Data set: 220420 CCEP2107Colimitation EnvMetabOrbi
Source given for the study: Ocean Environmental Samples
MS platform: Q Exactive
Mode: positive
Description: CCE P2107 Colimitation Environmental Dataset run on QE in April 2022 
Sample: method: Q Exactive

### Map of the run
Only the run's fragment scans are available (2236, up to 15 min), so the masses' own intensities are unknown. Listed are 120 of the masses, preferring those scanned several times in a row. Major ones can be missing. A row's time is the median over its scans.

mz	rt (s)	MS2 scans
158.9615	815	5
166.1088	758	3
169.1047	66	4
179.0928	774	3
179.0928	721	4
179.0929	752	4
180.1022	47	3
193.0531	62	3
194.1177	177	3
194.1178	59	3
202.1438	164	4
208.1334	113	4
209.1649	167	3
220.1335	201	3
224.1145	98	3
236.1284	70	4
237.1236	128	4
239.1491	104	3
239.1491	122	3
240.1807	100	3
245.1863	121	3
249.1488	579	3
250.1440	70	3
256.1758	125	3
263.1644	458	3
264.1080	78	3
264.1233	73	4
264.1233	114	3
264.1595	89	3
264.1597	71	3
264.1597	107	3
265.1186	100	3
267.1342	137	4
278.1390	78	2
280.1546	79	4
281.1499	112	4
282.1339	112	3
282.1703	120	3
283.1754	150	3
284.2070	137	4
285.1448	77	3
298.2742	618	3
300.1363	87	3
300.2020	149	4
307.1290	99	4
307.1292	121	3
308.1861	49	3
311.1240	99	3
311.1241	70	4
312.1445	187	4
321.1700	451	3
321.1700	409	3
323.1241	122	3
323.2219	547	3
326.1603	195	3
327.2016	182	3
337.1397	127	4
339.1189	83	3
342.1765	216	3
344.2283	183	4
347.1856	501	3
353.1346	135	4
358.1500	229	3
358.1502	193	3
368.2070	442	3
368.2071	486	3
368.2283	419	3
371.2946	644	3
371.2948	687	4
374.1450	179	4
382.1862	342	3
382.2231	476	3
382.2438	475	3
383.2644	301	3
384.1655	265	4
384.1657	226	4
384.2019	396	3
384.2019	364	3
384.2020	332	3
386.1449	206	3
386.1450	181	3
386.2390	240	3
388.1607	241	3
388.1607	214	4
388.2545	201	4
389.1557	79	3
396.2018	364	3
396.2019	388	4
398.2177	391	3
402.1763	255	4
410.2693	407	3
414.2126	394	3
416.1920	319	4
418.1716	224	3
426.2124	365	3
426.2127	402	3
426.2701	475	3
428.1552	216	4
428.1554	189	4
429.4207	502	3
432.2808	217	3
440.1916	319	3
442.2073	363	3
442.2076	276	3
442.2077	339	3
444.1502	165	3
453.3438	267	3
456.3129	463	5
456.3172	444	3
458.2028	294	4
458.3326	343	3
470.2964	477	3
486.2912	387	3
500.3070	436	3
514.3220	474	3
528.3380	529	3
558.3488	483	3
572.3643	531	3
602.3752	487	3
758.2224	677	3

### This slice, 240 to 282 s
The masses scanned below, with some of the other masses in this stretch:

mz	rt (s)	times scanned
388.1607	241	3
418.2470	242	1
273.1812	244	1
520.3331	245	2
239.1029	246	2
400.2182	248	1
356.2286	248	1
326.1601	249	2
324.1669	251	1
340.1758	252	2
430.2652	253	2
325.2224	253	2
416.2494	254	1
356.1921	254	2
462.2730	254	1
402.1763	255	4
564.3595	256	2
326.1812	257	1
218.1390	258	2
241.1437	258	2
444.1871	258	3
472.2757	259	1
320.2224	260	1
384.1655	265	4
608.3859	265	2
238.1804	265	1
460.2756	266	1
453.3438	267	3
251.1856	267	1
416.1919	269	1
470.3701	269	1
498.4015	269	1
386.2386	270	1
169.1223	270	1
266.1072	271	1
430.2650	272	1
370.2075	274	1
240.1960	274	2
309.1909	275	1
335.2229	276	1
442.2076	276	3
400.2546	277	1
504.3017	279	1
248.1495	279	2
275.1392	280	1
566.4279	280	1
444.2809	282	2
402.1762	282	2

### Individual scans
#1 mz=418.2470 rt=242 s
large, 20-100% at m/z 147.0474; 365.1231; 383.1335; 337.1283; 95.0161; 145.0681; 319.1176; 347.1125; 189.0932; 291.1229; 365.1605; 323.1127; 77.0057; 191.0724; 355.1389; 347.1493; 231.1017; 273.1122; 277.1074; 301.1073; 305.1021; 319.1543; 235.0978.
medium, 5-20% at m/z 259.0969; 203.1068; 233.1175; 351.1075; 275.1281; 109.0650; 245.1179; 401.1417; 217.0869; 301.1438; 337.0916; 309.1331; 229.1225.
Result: Small ions: 109.0650 C7H9O+. Formula: undetermined. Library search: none.

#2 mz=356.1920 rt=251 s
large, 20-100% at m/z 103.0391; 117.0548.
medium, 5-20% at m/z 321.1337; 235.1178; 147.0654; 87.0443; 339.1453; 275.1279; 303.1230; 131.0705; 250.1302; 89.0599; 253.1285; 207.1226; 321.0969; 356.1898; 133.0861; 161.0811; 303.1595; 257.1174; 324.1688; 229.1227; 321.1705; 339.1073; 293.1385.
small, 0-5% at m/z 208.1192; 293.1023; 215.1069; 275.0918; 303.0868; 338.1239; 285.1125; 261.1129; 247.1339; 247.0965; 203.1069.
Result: Tentatively COC(=O)COCCOCCOCCOCCOCC(=O)OC or a related isomer (C14H26O9, [M+NH4]+). A better scan would help confirm this.
Peaks: 356.1898 = precursor | 253.1285 = C10H21O7+ | 235.1178 = C10H19O6+ | 207.1226 = C9H19O5+ | 161.0811 = C7H13O4+ | 147.0654 = C6H11O4+ | 133.0861 = C6H13O3+ | 131.0705 = C6H11O3+ | 117.0548 = C5H9O3+ | 103.0391 = C4H7O3+ | 89.0599 = C4H9O2+ | 87.0443 = C4H7O2+
Ranked candidates for C14H26O9 [M+NH4]+: COC(=O)COCCOCCOCCOCCOCC(=O)OC, p=0.07 | O=C(O)CCOCCOCCOCCOCCOCCC(=O)O, p=0.04 | something else, p=0.89

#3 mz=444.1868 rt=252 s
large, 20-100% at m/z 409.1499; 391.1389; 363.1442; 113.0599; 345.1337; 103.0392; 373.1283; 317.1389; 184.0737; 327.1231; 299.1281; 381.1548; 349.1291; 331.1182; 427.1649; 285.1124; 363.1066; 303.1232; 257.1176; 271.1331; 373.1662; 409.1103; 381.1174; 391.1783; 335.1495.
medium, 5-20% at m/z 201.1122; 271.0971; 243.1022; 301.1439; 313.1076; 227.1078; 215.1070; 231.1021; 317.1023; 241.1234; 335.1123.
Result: Neutral losses: H2O + NH3 to 409.1499. Tentative formulas, best first: C20H30NO10+, score 0.82. The first would be C20H26O10 as [M+NH4]+. If C20H30NO10+: peaks explained: 409.1499 C20H25O9+, 391.1389 C20H23O8+, 381.1548 C19H25O8+, 381.1174 C18H21O9+, 373.1283 C20H21O7+, 363.1442 C19H23O7+, 349.1291 C18H21O7+, 345.1337 C19H21O6+, 335.1495 C18H23O6+, 335.1123 C17H19O7+, 331.1182 C18H19O6+, 327.1231 C19H19O5+, 317.1389 C18H21O5+, 317.1023 C17H17O6+, 313.1076 C18H17O5+, 303.1232 C17H19O5+, 301.1439 C18H21O4+, 299.1281 C18H19O4+, 285.1124 C17H17O4+, 271.1331 C17H19O3+, 243.1022 C15H15O3+, 241.1234 C16H17O2+, 231.1021 C14H15O3+, 227.1078 C15H15O2+, 215.1070 C14H15O2+, 201.1122 C10H17O4+, 113.0599 C6H9O2+, 103.0392 C4H7O3+. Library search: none.

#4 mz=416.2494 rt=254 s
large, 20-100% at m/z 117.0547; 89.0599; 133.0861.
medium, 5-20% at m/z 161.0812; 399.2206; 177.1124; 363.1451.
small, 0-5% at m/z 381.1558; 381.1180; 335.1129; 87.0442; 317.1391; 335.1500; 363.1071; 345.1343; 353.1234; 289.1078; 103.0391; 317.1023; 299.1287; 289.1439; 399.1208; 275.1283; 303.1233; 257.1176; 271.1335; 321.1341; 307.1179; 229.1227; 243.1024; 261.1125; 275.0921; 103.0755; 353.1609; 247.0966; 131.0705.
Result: Tentatively COC(=O)COCCOCCOCCOCCOCCOCCOCCO or a related isomer (C17H34O10, [M+NH4]+). Class: Carboxylic acids and derivatives.
Peaks: 177.1124 = C8H17O4+ | 161.0812 = C7H13O4+ | 133.0861 = C6H13O3+ | 117.0547 = C5H9O3+ | 89.0599 = C4H9O2+
Ranked candidates for C17H34O10 [M+NH4]+: COC(=O)COCCOCCOCCOCCOCCOCCOCCO, p=0.38 | something else, p=0.62

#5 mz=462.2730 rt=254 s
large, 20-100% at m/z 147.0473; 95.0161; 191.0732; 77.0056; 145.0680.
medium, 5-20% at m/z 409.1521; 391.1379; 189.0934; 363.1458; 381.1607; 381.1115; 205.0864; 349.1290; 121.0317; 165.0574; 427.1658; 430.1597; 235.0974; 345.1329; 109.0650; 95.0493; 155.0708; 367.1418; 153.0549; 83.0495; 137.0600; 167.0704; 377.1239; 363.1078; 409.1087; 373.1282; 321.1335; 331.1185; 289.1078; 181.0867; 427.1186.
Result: Small ions: 155.0708 C8H11O3+, 153.0549 C8H9O3+, 137.0600 C8H9O2+, 109.0650 C7H9O+, 95.0493 C6H7O+, 83.0495 C5H7O+. Formula: undetermined. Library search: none.

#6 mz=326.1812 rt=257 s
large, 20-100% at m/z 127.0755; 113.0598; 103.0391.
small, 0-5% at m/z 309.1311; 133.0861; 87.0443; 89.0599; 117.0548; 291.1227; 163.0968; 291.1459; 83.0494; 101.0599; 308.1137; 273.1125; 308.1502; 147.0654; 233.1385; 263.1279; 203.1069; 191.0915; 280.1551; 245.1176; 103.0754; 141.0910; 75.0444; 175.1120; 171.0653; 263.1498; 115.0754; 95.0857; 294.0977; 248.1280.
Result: Ion formula probably C13H28NO8+.
Peaks: 133.0861 = C6H13O3+ | 127.0755 = C7H11O2+ | 113.0598 = C6H9O2+ | 103.0391 = C4H7O3+

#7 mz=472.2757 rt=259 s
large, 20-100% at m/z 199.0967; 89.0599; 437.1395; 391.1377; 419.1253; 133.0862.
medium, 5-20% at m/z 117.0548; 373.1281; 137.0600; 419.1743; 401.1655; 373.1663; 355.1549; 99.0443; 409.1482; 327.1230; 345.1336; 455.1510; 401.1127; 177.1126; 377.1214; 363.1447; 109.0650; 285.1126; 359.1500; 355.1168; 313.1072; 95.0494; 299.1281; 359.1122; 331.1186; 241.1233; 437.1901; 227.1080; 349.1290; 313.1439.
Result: Ion C20H42NO11+, likely [M+NH4]+ of C20H38O11; structure open. A better scan would help confirm this.
Peaks: 241.1233 = C16H17O2+ | 199.0967 = C10H15O4+ | 177.1126 = C8H17O4+ | 137.0600 = C8H9O2+ | 133.0862 = C6H13O3+ | 117.0548 = C5H9O3+ | 109.0650 = C7H9O+ | 99.0443 = C5H7O2+ | 95.0494 = C6H7O+ | 89.0599 = C4H9O2+

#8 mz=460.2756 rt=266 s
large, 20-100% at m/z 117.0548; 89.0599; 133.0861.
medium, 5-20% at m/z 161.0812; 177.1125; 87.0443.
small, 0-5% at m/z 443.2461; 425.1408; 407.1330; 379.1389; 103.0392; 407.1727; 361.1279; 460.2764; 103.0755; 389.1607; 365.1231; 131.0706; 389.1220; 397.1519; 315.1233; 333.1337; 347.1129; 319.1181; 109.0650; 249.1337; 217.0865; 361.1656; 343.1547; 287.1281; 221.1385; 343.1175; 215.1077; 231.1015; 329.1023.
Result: [M+NH4]+ of C19H38O11, probably COC(=O)COCCOCCOCCOCCOCCOCCOCCOCCO.
Peaks: 460.2764 = precursor | 177.1125 = C8H17O4+ (piece *CCOCCOCCOCCO) | 161.0812 = C7H13O4+ | 133.0861 = C6H13O3+ (piece *CCOCCOCCO) | 117.0548 = C5H9O3+ | 89.0599 = C4H9O2+ (piece *CCOCCO) | 87.0443 = C4H7O2+
Ranked candidates for C19H38O11 [M+NH4]+: COC(=O)COCCOCCOCCOCCOCCOCCOCCOCCO, p=0.73 | O=C(O)CCOCCOCCOCCOCCOCCOCCOCCOCCO, p=0.05 | something else, p=0.22

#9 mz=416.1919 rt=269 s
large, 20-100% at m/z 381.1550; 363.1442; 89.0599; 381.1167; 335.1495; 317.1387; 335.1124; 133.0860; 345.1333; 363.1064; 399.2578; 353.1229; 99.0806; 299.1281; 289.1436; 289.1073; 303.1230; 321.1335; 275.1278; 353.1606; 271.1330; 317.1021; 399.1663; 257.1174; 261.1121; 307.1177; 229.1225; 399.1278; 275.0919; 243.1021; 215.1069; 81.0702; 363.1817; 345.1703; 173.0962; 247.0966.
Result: Ion C19H30NO9+, likely [M+NH4]+ of C19H26O9; structure open.
Peaks: 399.1663 = C19H27O9+ loss of NH3 | 381.1550 = C19H25O8+ loss of H2O + NH3 | 363.1442 = C19H23O7+ loss of 2 H2O + NH3 | 353.1606 = C18H25O7+ loss of CH5NO2 | 353.1229 = C17H21O8+ | 345.1333 = C19H21O6+ | 335.1495 = C18H23O6+ | 335.1124 = C17H19O7+ | 321.1335 = C17H21O6+ | 317.1387 = C18H21O5+ | 317.1021 = C17H17O6+ | 307.1177 = C16H19O6+ | 303.1230 = C17H19O5+ | 299.1281 = C18H19O4+ | 289.1436 = C17H21O4+ | 289.1073 = C16H17O5+ | 275.1278 = C16H19O4+ | 271.1330 = C17H19O3+ | 257.1174 = C16H17O3+ | 215.1069 = C14H15O2+ | 173.0962 = C12H13O+ | 133.0860 = C6H13O3+ | 99.0806 = C6H11O+ | 89.0599 = C4H9O2+ | 81.0702 = C6H9+

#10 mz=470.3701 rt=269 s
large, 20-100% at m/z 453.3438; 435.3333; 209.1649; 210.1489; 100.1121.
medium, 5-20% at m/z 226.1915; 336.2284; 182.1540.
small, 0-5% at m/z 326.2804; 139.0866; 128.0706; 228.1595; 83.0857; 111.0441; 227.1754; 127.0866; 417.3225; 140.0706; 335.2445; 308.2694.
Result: [M+NH4]+ of C24H44N4O4; best candidate, uncertain: O=C1CCCCC(=O)NCCCCCCNC(=O)CCCCC(=O)NCCCCCCN1.
Peaks: 453.3438 = C24H45N4O4+ loss of NH3 | 435.3333 = C24H43N4O3+ loss of H2O + NH3 | 326.2804 = C18H36N3O2+ | 226.1915 = C12H24N3O+ | 210.1489 = C12H20NO2+ | 209.1649 = C12H21N2O+ | 182.1540 = C11H20NO+ | 100.1121 = C6H14N+
Ranked candidates for C24H44N4O4 [M+NH4]+: O=C1CCCCC(=O)NCCCCCCNC(=O)CCCCC(=O)NCCCCCCN1, p=0.68 | something else, p=0.32

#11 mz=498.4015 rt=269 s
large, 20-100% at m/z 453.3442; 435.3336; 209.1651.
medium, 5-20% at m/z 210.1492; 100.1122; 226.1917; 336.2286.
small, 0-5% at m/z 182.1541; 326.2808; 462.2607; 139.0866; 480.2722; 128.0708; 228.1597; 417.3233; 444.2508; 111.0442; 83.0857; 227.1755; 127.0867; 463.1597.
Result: Ion formula probably C25H56NO8+. This spectrum alone may not be enough to confirm it.

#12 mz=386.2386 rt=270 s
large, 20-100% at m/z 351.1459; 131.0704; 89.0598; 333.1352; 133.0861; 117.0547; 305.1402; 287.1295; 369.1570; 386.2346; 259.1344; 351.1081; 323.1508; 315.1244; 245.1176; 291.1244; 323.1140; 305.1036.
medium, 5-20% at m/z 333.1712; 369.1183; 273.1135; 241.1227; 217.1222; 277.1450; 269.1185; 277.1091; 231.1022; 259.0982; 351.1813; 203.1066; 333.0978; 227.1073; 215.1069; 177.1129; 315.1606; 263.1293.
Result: The ion is C16H36NO9+. Some main peaks are unassigned, so the spectrum may be mixed.

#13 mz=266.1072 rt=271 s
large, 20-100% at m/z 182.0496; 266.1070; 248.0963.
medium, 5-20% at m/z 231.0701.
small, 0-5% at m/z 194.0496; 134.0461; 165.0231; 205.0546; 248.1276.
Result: [M+H]+ of C11H15N5OS, probably CSc1nc(NCC=C(C)CO)c2[nH]cnc2n1. Class: Imidazopyrimidines.
Peaks: 266.1070 = precursor | 248.0963 = C11H14N5S+ loss of H2O | 231.0701 = C11H11N4S+ loss of H2O + NH3 | 182.0496 = C6H8N5S+ (piece *Nc1nc(SC)nc2nc[nH]c12)
Ranked candidates for C11H15N5OS [M+H]+: CSc1nc(NCC=C(C)CO)c2[nH]cnc2n1, p=0.80 | something else, p=0.20

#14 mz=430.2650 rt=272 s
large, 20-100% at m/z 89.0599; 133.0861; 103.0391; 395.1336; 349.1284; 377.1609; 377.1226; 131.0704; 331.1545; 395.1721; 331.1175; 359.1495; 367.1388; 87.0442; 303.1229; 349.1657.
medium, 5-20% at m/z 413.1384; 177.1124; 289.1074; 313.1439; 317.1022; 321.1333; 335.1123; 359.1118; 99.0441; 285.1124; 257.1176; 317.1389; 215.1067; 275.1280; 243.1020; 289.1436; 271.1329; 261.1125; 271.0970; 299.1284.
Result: Ion formula probably C18H40NO10+. Some main peaks are unassigned, so the spectrum may be mixed.

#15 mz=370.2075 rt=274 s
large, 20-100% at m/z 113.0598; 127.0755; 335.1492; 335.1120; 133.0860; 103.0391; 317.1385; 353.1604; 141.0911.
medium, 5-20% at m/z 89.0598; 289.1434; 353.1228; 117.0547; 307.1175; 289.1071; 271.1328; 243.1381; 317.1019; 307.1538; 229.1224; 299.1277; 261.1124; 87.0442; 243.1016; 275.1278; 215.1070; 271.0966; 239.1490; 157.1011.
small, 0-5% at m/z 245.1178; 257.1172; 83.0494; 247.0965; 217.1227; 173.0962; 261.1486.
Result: Ion formula probably C15H32NO9+.
Peaks: 239.1490 = C10H23O6+ | 173.0962 = C12H13O+ | 157.1011 = C12H13+ | 141.0911 = C8H13O2+ | 133.0860 = C6H13O3+ | 127.0755 = C7H11O2+ | 117.0547 = C5H9O3+ | 113.0598 = C6H9O2+ | 103.0391 = C4H7O3+ | 89.0598 = C4H9O2+ | 87.0442 = C4H7O2+ | 83.0494 = C5H7O+

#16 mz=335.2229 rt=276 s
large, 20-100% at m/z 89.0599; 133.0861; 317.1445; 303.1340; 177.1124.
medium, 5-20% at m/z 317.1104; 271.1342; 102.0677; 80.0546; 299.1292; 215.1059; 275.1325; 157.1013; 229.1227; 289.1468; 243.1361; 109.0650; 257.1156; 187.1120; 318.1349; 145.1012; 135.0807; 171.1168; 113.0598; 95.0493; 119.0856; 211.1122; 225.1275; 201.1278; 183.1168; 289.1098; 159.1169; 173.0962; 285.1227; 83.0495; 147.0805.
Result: Ion C20H31O4+, likely [M+H]+ of C20H30O4; structure open.
Peaks: 201.1278 = C14H17O+ | 187.1120 = C13H15O+ | 183.1168 = C14H15+ | 173.0962 = C12H13O+ | 171.1168 = C13H15+ | 159.1169 = C12H15+ | 157.1013 = C12H13+ | 147.0805 = C10H11O+ | 145.1012 = C11H13+ | 135.0807 = C9H11O+ | 119.0856 = C9H11+ | 113.0598 = C6H9O2+ | 109.0650 = C7H9O+ | 95.0493 = C6H7O+ | 83.0495 = C5H7O+

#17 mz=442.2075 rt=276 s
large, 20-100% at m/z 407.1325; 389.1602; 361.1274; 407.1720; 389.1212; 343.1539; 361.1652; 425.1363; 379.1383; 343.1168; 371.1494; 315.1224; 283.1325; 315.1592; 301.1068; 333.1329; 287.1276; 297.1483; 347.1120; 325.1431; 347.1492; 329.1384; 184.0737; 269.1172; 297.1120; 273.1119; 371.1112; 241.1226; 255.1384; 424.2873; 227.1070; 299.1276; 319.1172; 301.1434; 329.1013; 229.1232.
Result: The ion is C21H32NO9+.
Peaks: 389.1602 = C21H25O7+ loss of 2 H2O + NH3 | 379.1383 = C19H23O8+ | 371.1494 = C21H23O6+ | 361.1652 = C20H25O6+ | 347.1492 = C19H23O6+ | 347.1120 = C18H19O7+ | 343.1539 = C20H23O5+ | 333.1329 = C18H21O6+ | 329.1384 = C19H21O5+ | 325.1431 = C20H21O4+ | 315.1592 = C19H23O4+ | 315.1224 = C18H19O5+ | 301.1434 = C18H21O4+ | 299.1276 = C18H19O4+ | 297.1483 = C19H21O3+ | 297.1120 = C18H17O4+ | 283.1325 = C18H19O3+ | 241.1226 = C16H17O2+ | 229.1232 = C15H17O2+ | 227.1070 = C15H15O2+

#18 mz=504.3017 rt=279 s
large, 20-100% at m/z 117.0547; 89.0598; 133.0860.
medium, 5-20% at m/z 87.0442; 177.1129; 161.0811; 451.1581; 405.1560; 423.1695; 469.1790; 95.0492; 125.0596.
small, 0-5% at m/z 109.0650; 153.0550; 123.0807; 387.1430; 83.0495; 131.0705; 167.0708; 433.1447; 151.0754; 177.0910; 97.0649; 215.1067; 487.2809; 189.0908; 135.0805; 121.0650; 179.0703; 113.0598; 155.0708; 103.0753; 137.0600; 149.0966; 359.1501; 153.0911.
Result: Tentatively COC(=O)COCCOCCOCCOCCOCCOCCOCCOCCOCCO or a related isomer (C21H42O12, [M+NH4]+).
Peaks: 177.1129 = C8H17O4+ | 177.0910 = C11H13O2+ | 167.0708 = C9H11O3+ | 161.0811 = C7H13O4+ | 153.0550 = C8H9O3+ | 151.0754 = C9H11O2+ | 133.0860 = C6H13O3+ | 131.0705 = C6H11O3+ | 125.0596 = C7H9O2+ | 123.0807 = C8H11O+ | 117.0547 = C5H9O3+ | 109.0650 = C7H9O+ | 95.0492 = C6H7O+ | 89.0598 = C4H9O2+ | 87.0442 = C4H7O2+ | 83.0495 = C5H7O+
Ranked candidates for C21H42O12 [M+NH4]+: COC(=O)COCCOCCOCCOCCOCCOCCOCCOCCOCCO, p=0.30 | something else, p=0.70

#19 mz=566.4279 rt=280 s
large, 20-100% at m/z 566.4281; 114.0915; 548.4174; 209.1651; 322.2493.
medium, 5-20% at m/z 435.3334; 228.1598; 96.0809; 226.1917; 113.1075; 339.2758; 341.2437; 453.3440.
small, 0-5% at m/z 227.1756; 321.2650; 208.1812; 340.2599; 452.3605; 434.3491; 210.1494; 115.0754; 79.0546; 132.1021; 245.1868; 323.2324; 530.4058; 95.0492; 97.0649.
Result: [M+H]+ of C30H55N5O5; best candidate, uncertain: O=C1CCCCCNC(=O)CCCCCNC(=O)CCCCCNC(=O)CCCCCNC(=O)CCCCCN1.
Peaks: 566.4281 = precursor | 548.4174 = C30H54N5O4+ loss of H2O | 453.3440 = C24H45N4O4+ | 452.3605 = C24H46N5O3+ | 435.3334 = C24H43N4O3+ | 341.2437 = C18H33N2O4+ | 340.2599 = C18H34N3O3+ | 339.2758 = C18H35N4O2+ | 322.2493 = C18H32N3O2+ | 321.2650 = C18H33N4O+ | 228.1598 = C12H22NO3+ | 227.1756 = C12H23N2O2+ | 226.1917 = C12H24N3O+ | 209.1651 = C12H21N2O+ | 208.1812 = C12H22N3+ | 114.0915 = C6H12NO+ | 113.1075 = C6H13N2+ | 96.0809 = C6H10N+
Ranked candidates for C30H55N5O5 [M+H]+: O=C1CCCCCNC(=O)CCCCCNC(=O)CCCCCNC(=O)CCCCCNC(=O)CCCCCN1, p=0.58 | something else, p=0.42

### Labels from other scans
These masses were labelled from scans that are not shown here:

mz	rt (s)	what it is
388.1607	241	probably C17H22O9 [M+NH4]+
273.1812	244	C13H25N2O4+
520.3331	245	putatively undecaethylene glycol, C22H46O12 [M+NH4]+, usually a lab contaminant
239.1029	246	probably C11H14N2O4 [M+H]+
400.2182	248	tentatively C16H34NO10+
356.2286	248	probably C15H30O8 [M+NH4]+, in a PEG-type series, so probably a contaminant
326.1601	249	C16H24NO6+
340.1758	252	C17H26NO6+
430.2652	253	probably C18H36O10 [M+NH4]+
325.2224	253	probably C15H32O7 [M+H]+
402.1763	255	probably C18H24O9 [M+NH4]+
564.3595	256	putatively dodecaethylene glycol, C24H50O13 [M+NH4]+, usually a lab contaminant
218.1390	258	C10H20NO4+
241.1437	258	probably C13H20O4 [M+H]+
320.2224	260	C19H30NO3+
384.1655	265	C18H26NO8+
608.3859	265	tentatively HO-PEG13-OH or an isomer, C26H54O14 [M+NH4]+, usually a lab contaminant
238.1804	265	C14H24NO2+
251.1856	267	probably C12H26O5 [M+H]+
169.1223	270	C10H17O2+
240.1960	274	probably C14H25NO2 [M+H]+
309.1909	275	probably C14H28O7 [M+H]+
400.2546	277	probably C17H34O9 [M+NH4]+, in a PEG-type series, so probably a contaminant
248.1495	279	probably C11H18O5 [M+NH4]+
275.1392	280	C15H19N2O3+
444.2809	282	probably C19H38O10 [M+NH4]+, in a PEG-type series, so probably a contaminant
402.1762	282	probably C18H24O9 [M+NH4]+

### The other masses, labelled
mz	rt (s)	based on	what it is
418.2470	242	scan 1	unknown
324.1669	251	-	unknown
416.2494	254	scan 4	tentatively COC(=O)COCCOCCOCCOCCOCCOCCOCCO or an isomer, C17H34O10 [M+NH4]+, usually a lab contaminant
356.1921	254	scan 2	tentatively COC(=O)COCCOCCOCCOCCOCC(=O)OC or an isomer, C14H26O9 [M+NH4]+, usually a lab contaminant
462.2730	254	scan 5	unknown
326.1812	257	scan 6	tentatively C13H28NO8+
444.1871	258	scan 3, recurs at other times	unknown (perhaps background, or a peak's tail)
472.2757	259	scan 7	probably C20H38O11 [M+NH4]+
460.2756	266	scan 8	likely COC(=O)COCCOCCOCCOCCOCCOCCOCCOCCO, C19H38O11 [M+NH4]+, usually a lab contaminant
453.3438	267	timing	probably [M+H]+ of the molecule that gives 470.3701 (tentatively O=C1CCCCC(=O)NCCCCCCNC(=O)CCCCC(=O)NCCCCCCN1), usually a lab contaminant
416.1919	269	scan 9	probably C19H26O9 [M+NH4]+
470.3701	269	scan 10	tentatively O=C1CCCCC(=O)NCCCCCCNC(=O)CCCCC(=O)NCCCCCCN1, C24H44N4O4 [M+NH4]+, usually a lab contaminant
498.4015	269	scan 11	tentatively C25H56NO8+
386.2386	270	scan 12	probably C16H36NO9+ (the spectrum may be mixed)
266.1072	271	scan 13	likely CSc1nc(NCC=C(C)CO)c2[nH]cnc2n1, C11H15N5OS [M+H]+
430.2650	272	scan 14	tentatively C18H40NO10+ (the spectrum may be mixed)
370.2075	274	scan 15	tentatively C15H32NO9+
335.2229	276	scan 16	probably C20H30O4 [M+H]+
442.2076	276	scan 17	C21H32NO9+
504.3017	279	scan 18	tentatively COC(=O)COCCOCCOCCOCCOCCOCCOCCOCCOCCO or an isomer, C21H42O12 [M+NH4]+, usually a lab contaminant
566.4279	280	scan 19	tentatively O=C1CCCCCNC(=O)CCCCCNC(=O)CCCCCNC(=O)CCCCCNC(=O)CCCCCN1, C30H55N5O5 [M+H]+, usually a lab contaminant

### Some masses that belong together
- At 269 s, 2 masses probably come from one molecule, tentatively O=C1CCCCC(=O)NCCCCCCNC(=O)CCCCC(=O)NCCCCCCN1 (C24H44N4O4), usually a lab contaminant: 470.3701 [M+NH4]+ and 453.3438 [M+H]+.